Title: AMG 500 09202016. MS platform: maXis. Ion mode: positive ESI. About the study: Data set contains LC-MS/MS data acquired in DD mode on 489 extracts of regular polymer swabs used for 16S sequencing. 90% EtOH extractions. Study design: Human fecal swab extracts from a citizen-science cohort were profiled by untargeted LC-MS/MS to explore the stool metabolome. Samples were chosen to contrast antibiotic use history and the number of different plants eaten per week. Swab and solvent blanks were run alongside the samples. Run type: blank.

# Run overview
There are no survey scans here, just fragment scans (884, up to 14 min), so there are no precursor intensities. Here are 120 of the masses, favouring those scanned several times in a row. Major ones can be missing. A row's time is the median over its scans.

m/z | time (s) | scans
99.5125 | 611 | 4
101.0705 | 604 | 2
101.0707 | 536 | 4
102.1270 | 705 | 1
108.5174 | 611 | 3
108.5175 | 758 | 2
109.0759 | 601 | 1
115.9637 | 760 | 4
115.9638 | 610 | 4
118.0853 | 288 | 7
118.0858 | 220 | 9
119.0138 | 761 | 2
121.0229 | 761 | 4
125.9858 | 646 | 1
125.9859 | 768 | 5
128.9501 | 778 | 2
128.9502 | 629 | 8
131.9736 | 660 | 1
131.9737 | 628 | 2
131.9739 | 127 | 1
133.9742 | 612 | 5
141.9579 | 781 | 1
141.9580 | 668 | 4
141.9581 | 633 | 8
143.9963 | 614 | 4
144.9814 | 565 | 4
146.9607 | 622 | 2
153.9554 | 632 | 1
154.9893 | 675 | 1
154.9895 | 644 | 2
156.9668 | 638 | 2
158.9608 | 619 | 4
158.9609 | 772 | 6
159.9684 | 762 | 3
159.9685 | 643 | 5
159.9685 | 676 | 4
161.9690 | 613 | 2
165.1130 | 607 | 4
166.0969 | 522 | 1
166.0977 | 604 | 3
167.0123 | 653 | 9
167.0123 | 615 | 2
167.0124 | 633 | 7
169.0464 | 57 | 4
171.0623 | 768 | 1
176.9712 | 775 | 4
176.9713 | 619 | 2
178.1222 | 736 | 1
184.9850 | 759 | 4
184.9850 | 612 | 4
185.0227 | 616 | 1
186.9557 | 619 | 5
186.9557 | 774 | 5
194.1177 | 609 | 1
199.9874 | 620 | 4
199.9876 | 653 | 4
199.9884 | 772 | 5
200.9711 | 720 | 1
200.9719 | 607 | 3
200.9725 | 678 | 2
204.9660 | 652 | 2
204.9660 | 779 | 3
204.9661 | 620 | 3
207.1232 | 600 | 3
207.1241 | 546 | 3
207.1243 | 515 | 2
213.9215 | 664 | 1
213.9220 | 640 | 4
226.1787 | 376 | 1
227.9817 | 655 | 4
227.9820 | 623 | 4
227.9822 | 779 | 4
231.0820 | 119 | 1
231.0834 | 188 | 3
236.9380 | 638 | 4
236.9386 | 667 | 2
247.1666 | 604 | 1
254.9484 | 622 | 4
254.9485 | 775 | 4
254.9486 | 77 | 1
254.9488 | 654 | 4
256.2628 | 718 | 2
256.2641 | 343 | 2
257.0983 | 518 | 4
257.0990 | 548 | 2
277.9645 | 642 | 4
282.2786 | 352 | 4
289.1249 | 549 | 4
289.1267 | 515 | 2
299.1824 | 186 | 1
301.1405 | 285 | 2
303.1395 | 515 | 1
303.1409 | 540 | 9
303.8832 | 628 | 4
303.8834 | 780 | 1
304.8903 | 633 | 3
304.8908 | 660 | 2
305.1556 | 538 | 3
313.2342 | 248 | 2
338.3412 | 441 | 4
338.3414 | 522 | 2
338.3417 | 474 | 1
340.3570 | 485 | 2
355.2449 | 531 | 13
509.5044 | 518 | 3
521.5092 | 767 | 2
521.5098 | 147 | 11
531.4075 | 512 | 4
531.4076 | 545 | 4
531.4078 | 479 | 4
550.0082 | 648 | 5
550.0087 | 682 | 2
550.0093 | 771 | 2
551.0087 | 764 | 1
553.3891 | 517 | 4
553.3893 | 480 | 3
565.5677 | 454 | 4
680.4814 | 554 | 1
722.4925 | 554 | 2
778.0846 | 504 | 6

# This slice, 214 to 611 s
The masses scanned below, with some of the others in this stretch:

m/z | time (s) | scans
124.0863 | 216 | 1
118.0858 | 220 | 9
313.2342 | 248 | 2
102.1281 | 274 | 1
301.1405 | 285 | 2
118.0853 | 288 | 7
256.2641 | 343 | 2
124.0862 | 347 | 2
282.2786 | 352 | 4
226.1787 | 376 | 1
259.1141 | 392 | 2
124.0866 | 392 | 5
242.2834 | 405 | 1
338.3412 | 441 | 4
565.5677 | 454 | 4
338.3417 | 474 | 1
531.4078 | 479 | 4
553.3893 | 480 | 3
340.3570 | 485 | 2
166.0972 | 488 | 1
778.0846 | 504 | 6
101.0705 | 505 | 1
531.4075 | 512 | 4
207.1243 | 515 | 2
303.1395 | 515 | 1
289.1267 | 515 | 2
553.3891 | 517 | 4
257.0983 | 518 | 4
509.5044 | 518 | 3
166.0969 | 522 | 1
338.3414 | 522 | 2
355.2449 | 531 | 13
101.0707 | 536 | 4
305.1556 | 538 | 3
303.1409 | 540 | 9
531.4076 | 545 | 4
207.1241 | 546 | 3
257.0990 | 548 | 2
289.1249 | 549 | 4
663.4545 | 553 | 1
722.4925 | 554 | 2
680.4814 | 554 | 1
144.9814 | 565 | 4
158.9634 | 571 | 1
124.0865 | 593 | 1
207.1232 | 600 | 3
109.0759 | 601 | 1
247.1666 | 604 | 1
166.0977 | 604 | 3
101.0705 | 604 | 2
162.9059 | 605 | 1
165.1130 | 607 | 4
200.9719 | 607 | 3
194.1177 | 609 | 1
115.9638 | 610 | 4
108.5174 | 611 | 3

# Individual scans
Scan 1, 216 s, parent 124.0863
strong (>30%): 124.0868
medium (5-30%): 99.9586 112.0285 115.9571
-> Best ion formula, uncertain: C6H10N3+.

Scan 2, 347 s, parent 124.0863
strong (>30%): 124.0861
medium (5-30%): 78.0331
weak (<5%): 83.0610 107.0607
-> Ion formula C6H10N3+; adduct and structure open. (p = 0.98).
Fragment ions: 124.0861 = precursor; 107.0607 = C6H7N2+ (loss of NH3); 83.0610 = C4H7N2+ (loss of C2H3N); 78.0331 = C5H4N+ (loss of CH6N2)

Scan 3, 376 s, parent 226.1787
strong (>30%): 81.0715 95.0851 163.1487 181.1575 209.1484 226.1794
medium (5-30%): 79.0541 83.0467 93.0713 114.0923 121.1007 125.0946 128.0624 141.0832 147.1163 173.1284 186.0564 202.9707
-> Best ion formula, uncertain: C13H24NO2+. The call may need more than this one scan.

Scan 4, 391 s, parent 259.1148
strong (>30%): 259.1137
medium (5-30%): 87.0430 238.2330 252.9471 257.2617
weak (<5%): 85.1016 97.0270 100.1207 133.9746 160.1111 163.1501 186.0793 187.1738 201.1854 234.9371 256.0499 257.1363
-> No annotation.

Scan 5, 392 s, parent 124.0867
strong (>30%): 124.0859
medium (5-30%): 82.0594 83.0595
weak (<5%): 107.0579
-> Ion formula C6H10N3+; adduct and structure open. (p = 1.00).
Fragment ions: 124.0859 = precursor; 83.0595 = C4H7N2+ (loss of C2H3N)

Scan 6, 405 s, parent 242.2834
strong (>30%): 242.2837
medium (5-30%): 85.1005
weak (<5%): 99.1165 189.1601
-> Ion formula C16H36N+; adduct and structure open. (p = 1.00). Class: Organonitrogen compounds.
Fragment ions: 242.2837 = precursor; 99.1165 = C7H15+; 85.1005 = C6H13+

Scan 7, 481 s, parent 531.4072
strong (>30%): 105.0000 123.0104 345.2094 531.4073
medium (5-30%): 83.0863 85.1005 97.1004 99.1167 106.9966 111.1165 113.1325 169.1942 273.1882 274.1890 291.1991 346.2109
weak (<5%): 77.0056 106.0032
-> [M+H]+ of C30H58O5S; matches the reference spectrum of CCCCCCCCCCCCOC(=O)CCSCCC(=O)OCCCCCCC(O)CCCCC. Branching and double-bond position are not determined by this spectrum.
Fragment ions: 531.4073 = precursor; 345.2094 = C18H33O4S+; 291.1991 = C15H31O3S+; 273.1882 = C15H29O2S+; 169.1942 = C12H25+; 123.0104 = C3H7O3S+; 113.1325 = C8H17+; 111.1165 = C8H15+; 105.0000 = C3H5O2S+; 99.1167 = C7H15+; 97.1004 = C7H13+; 85.1005 = C6H13+; 83.0863 = C6H11+; 77.0056 = C2H5OS+

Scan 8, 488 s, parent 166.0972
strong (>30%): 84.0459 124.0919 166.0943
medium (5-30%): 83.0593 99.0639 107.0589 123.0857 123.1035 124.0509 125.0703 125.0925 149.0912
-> Mass differences fit C3H6 to 124.0509.

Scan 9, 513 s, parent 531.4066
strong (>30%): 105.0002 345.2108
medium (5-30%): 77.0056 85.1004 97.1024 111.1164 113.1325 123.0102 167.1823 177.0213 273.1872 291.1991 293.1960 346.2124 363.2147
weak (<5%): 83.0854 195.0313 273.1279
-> [M+H]+ of C30H58O5S; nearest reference CCCCCCCCCCCCOC(=O)CCSCCC(=O)OCCCCCCC(O)CCCCC, or a close isomer. The spectrum does not place double bonds or branches.
Fragment ions: 345.2108 = C18H33O4S+; 291.1991 = C15H31O3S+; 273.1872 = C15H29O2S+; 177.0213 = C6H9O4S+; 123.0102 = C3H7O3S+; 113.1325 = C8H17+; 111.1164 = C8H15+; 105.0002 = C3H5O2S+; 85.1004 = C6H13+; 83.0854 = C6H11+; 77.0056 = C2H5OS+

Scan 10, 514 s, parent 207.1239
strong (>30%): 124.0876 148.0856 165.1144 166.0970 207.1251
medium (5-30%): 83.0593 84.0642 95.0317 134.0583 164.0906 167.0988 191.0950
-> Ion formula C10H15N4O+; adduct and structure open.

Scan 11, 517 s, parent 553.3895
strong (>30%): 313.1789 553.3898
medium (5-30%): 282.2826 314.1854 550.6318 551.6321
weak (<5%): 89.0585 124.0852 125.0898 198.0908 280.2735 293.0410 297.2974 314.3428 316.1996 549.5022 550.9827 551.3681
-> Elutes with scan 9, and the two masses fit one molecule, C30H58O5S, as [M+H]+ there and [M+Na]+ here. From this scan alone: [M+Na]+ of C33H54O5; a weak lead is vitamin e succinate, Cc1c(C)c2c(c(C)c1OC(=O)CCC(=O)O)CCC(C)(CCCC(C)CCCC(C)CCCC(C)C)O2 or something close to it. This scan alone may not settle the call. (p = 0.53).
Structure candidates for C33H54O5 [M+Na]+, most likely first: vitamin e succinate, Cc1c(C)c2c(c(C)c1OC(=O)CCC(=O)O)CCC(C)(CCCC(C)CCCC(C)CCCC(C)C)O2 31%; CC(=O)OCC(=O)Oc1c(C)c(C)c2c(c1C)CCC(C)(CCCC(C)CCCC(C)CCCC(C)C)O2 4%; CC(=O)Oc1c(C)c(C)c2c(c1C)CC(OC(C)=O)C(C)(CCCC(C)CCCC(C)CCCC(C)C)O2 3%; something else 62%

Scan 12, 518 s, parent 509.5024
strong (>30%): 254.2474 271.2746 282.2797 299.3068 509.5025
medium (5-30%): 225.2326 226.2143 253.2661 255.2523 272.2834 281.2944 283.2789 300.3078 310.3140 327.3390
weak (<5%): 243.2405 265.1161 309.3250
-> Ion C32H65N2O2+, likely [M+H]+ of C32H64N2O2; structure open. (p = 0.93).
Structure candidates for C32H64N2O2 [M+H]+, most likely first: N-[2-(tetradecanoylamino)ethyl]hexadecanamide, CCCCCCCCCCCCCCCC(=O)NCCNC(=O)CCCCCCCCCCCCC 50%; something else 50%
Fragment ions: 509.5025 = precursor; 309.3250 = C20H41N2+; 299.3068 = C18H39N2O+; 282.2797 = C18H36NO+; 281.2944 = C18H37N2+; 271.2746 = C16H35N2O+; 254.2474 = C16H32NO+; 225.2326 = C14H29N2+

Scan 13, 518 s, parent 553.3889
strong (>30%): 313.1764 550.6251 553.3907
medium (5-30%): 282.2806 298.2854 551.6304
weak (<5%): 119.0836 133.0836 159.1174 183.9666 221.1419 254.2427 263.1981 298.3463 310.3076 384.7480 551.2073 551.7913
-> Elutes with scan 9, and together they fit one molecule, C30H58O5S, as [M+H]+ there and [M+Na]+ here. Going by this scan only: Not annotated.

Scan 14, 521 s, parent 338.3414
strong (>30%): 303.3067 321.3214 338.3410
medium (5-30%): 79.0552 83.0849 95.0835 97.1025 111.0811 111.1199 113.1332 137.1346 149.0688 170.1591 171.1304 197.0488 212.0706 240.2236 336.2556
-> Ion formula C22H44NO+; adduct and structure open.

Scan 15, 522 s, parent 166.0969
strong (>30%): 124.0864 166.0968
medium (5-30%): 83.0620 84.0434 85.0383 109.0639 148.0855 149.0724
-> Ion C8H12N3O+, likely [M+H]+ of C8H11N3O; structure open. (p = 0.87).
Structure candidates for C8H11N3O [M+H]+, most likely first: CC(=O)Nc1ccc(C)c(N)n1 (in silico) 8%; CC(=O)Nc1cc(C)cc(N)n1 (in silico) 4%; CC(=O)Nc1nc(N)ccc1C (in silico) 3%; something else 85%
Fragment ions: 166.0968 = precursor; 124.0864 = C6H10N3+ (loss of C2H2O); 109.0639 = C7H9O+ (loss of CH3N3); 84.0434 = C4H6NO+ (loss of C4H6N2)

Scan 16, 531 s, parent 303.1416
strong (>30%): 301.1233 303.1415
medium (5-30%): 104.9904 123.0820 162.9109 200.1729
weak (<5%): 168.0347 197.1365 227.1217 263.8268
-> Formula candidates: C18H23O2S+ 0.16.

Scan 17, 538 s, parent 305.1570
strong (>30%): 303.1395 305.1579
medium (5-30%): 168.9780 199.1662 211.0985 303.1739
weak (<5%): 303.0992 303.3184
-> Formula candidates: C18H25O2S+ 0.08.

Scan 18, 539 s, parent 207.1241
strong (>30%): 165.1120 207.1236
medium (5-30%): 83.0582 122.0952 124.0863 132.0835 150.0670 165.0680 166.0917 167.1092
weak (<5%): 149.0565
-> Best ion formula, uncertain: C10H15N4O+. This scan alone may not settle the call.

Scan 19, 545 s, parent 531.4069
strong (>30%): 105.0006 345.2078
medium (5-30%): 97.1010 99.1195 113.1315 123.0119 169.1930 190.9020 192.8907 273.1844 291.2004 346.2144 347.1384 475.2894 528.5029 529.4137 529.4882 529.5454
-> C30H58O5S, [M+H]+: CCCCCCCCCCCCOC(=O)CCSCCC(=O)OCCCCCCC(O)CCCCC or an isomer (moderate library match). The spectrum does not place double bonds or branches. Compound class: Carboxylic acids and derivatives.
Fragment ions: 345.2078 = C18H33O4S+; 291.2004 = C15H31O3S+; 273.1844 = C18H25O2+; 123.0119 = C3H7O3S+; 113.1315 = C8H17+; 105.0006 = C3H5O2S+; 97.1010 = C7H13+

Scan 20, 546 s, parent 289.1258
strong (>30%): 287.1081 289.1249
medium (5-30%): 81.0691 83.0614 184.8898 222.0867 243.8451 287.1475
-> Formula candidates: C17H21O2S+ 0.15.

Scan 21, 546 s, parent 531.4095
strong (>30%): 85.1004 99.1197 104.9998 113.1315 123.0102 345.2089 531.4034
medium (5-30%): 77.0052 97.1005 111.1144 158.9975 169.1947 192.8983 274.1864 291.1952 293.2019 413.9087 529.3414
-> Ion C30H59O5S+, likely [M+H]+ of C30H58O5S; structure open. (p = 0.83). Class: Carboxylic acids and derivatives.
Structure candidates for C30H58O5S [M+H]+, most likely first: Didodecyl 3,3'-sulphinylbispropionate, CCCCCCCCCCCCOC(=O)CC[S+]([O-])CCC(=O)OCCCCCCCCCCCC 21%; CCCCCCCCCCCCOC(=O)CCSCCC(=O)OCCCCCCC(O)CCCCC 15%; something else 64%
Fragment ions: 531.4034 = precursor; 345.2089 = C18H33O4S+; 291.1952 = C18H27O3+; 169.1947 = C12H25+; 123.0102 = C3H7O3S+; 113.1315 = C8H17+; 104.9998 = C3H5O2S+; 97.1005 = C7H13+; 85.1004 = C6H13+; 77.0052 = C2H5OS+

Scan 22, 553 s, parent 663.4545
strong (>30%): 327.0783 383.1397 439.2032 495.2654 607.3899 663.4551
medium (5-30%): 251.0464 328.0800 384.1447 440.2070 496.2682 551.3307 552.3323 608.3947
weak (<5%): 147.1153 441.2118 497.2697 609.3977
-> Neutral formula C42H63O4P ([M+H]+); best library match Tris(2,4-di-tert-butylphenyl)phosphate, SMILES CC(C)(C)c1ccc(OP(=O)(Oc2ccc(C(C)(C)C)cc2C(C)(C)C)Oc2ccc(C(C)(C)C)cc2C(C)(C)C)c(C(C)(C)C)c1. Compound class: Organic acids and derivatives > Organic phosphoric acids and derivatives.
Fragment ions: 663.4551 = precursor; 607.3899 = C38H56O4P+ (loss of C4H8); 551.3307 = C34H48O4P+; 495.2654 = C30H40O4P+; 439.2032 = C26H32O4P+; 383.1397 = C22H24O4P+

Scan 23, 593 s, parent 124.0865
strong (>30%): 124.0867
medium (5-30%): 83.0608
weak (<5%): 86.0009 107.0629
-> Ion formula C6H10N3+; adduct and structure open. (p = 1.00).
Fragment ions: 124.0867 = precursor; 83.0608 = C4H7N2+ (loss of C2H3N)

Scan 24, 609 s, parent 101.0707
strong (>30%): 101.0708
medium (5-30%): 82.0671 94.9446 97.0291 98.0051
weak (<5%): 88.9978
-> Best ion formula, uncertain: C4H9N2O+.

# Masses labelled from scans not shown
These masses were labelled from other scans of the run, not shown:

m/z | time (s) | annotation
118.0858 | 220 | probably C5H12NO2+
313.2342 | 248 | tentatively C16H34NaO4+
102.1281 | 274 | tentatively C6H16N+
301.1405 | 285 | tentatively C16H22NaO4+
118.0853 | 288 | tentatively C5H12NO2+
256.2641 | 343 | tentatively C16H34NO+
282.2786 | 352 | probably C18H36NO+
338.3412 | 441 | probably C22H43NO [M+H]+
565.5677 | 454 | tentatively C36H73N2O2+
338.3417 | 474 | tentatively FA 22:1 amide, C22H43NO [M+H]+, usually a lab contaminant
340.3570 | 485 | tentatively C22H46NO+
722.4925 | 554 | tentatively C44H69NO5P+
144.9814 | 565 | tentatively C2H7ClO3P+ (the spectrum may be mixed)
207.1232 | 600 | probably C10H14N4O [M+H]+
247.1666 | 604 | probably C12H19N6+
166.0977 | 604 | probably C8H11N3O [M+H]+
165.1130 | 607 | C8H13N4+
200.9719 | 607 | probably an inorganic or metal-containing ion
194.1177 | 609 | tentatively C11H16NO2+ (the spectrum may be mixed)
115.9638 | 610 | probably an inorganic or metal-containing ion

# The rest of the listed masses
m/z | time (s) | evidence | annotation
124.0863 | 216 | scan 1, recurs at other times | tentatively C6H10N3+ (perhaps background, or a peak's tail)
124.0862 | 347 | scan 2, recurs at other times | C6H10N3+ (perhaps background, or a peak's tail)
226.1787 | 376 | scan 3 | tentatively C13H24NO2+
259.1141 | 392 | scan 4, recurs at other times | unknown (perhaps background, or a peak's tail)
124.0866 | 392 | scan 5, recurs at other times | C6H10N3+ (perhaps background, or a peak's tail)
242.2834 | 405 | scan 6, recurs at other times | C16H36N+ (perhaps background, or a peak's tail)
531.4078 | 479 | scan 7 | putatively CCCCCCCCCCCCOC(=O)CCSCCC(=O)OCCCCCCC(O)CCCCC or an isomer, C30H58O5S [M+H]+, usually a lab contaminant
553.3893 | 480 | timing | probably [M+Na]+ of the molecule that gives 531.4078 (putatively CCCCCCCCCCCCOC(=O)CCSCCC(=O)OCCCCCCC(O)CCCCC or an isomer), usually a lab contaminant
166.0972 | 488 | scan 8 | unknown
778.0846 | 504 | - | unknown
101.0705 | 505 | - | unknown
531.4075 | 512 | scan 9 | tentatively CCCCCCCCCCCCOC(=O)CCSCCC(=O)OCCCCCCC(O)CCCCC or an isomer, C30H58O5S [M+H]+, usually a lab contaminant
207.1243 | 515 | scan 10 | probably C10H15N4O+
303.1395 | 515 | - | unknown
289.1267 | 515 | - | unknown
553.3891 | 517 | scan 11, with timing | tentatively vitamin e succinate or an isomer, C33H54O5 [M+Na]+, though it may just be [M+Na]+ of the molecule that gives 531.4075 (tentatively CCCCCCCCCCCCOC(=O)CCSCCC(=O)OCCCCCCC(O)CCCCC or an isomer), usually a lab contaminant
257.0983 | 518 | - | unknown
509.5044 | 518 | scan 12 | probably C32H64N2O2 [M+H]+
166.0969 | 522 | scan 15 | probably C8H11N3O [M+H]+
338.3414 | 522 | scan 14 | probably C22H44NO+
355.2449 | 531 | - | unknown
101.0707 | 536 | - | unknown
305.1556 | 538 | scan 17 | unknown
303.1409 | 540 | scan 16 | unknown
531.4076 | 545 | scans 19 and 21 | tentatively CCCCCCCCCCCCOC(=O)CCSCCC(=O)OCCCCCCC(O)CCCCC or an isomer, C30H58O5S [M+H]+, usually a lab contaminant
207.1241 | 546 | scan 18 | tentatively C10H15N4O+
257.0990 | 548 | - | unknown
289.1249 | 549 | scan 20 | unknown
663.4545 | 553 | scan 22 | putatively Tris(2,4-di-tert-butylphenyl)phosphate, C42H63O4P [M+H]+, usually a lab contaminant
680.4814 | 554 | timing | probably [M+NH4]+ of the molecule that gives 663.4545 (putatively Tris(2,4-di-tert-butylphenyl)phosphate), usually a lab contaminant
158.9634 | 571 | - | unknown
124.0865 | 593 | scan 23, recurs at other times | C6H10N3+ (perhaps background, or a peak's tail)
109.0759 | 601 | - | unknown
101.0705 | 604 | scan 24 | tentatively C4H9N2O+
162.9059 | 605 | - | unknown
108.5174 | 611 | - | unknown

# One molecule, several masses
- At 479 s, 2 masses probably come from one molecule, putatively CCCCCCCCCCCCOC(=O)CCSCCC(=O)OCCCCCCC(O)CCCCC or an isomer (C30H58O5S), usually a lab contaminant: 531.4078 [M+H]+ and 553.3893 [M+Na]+.
- At 553 s, 2 masses probably come from one molecule, putatively Tris(2,4-di-tert-butylphenyl)phosphate (C42H63O4P), usually a lab contaminant: 663.4545 [M+H]+ and 680.4814 [M+NH4]+.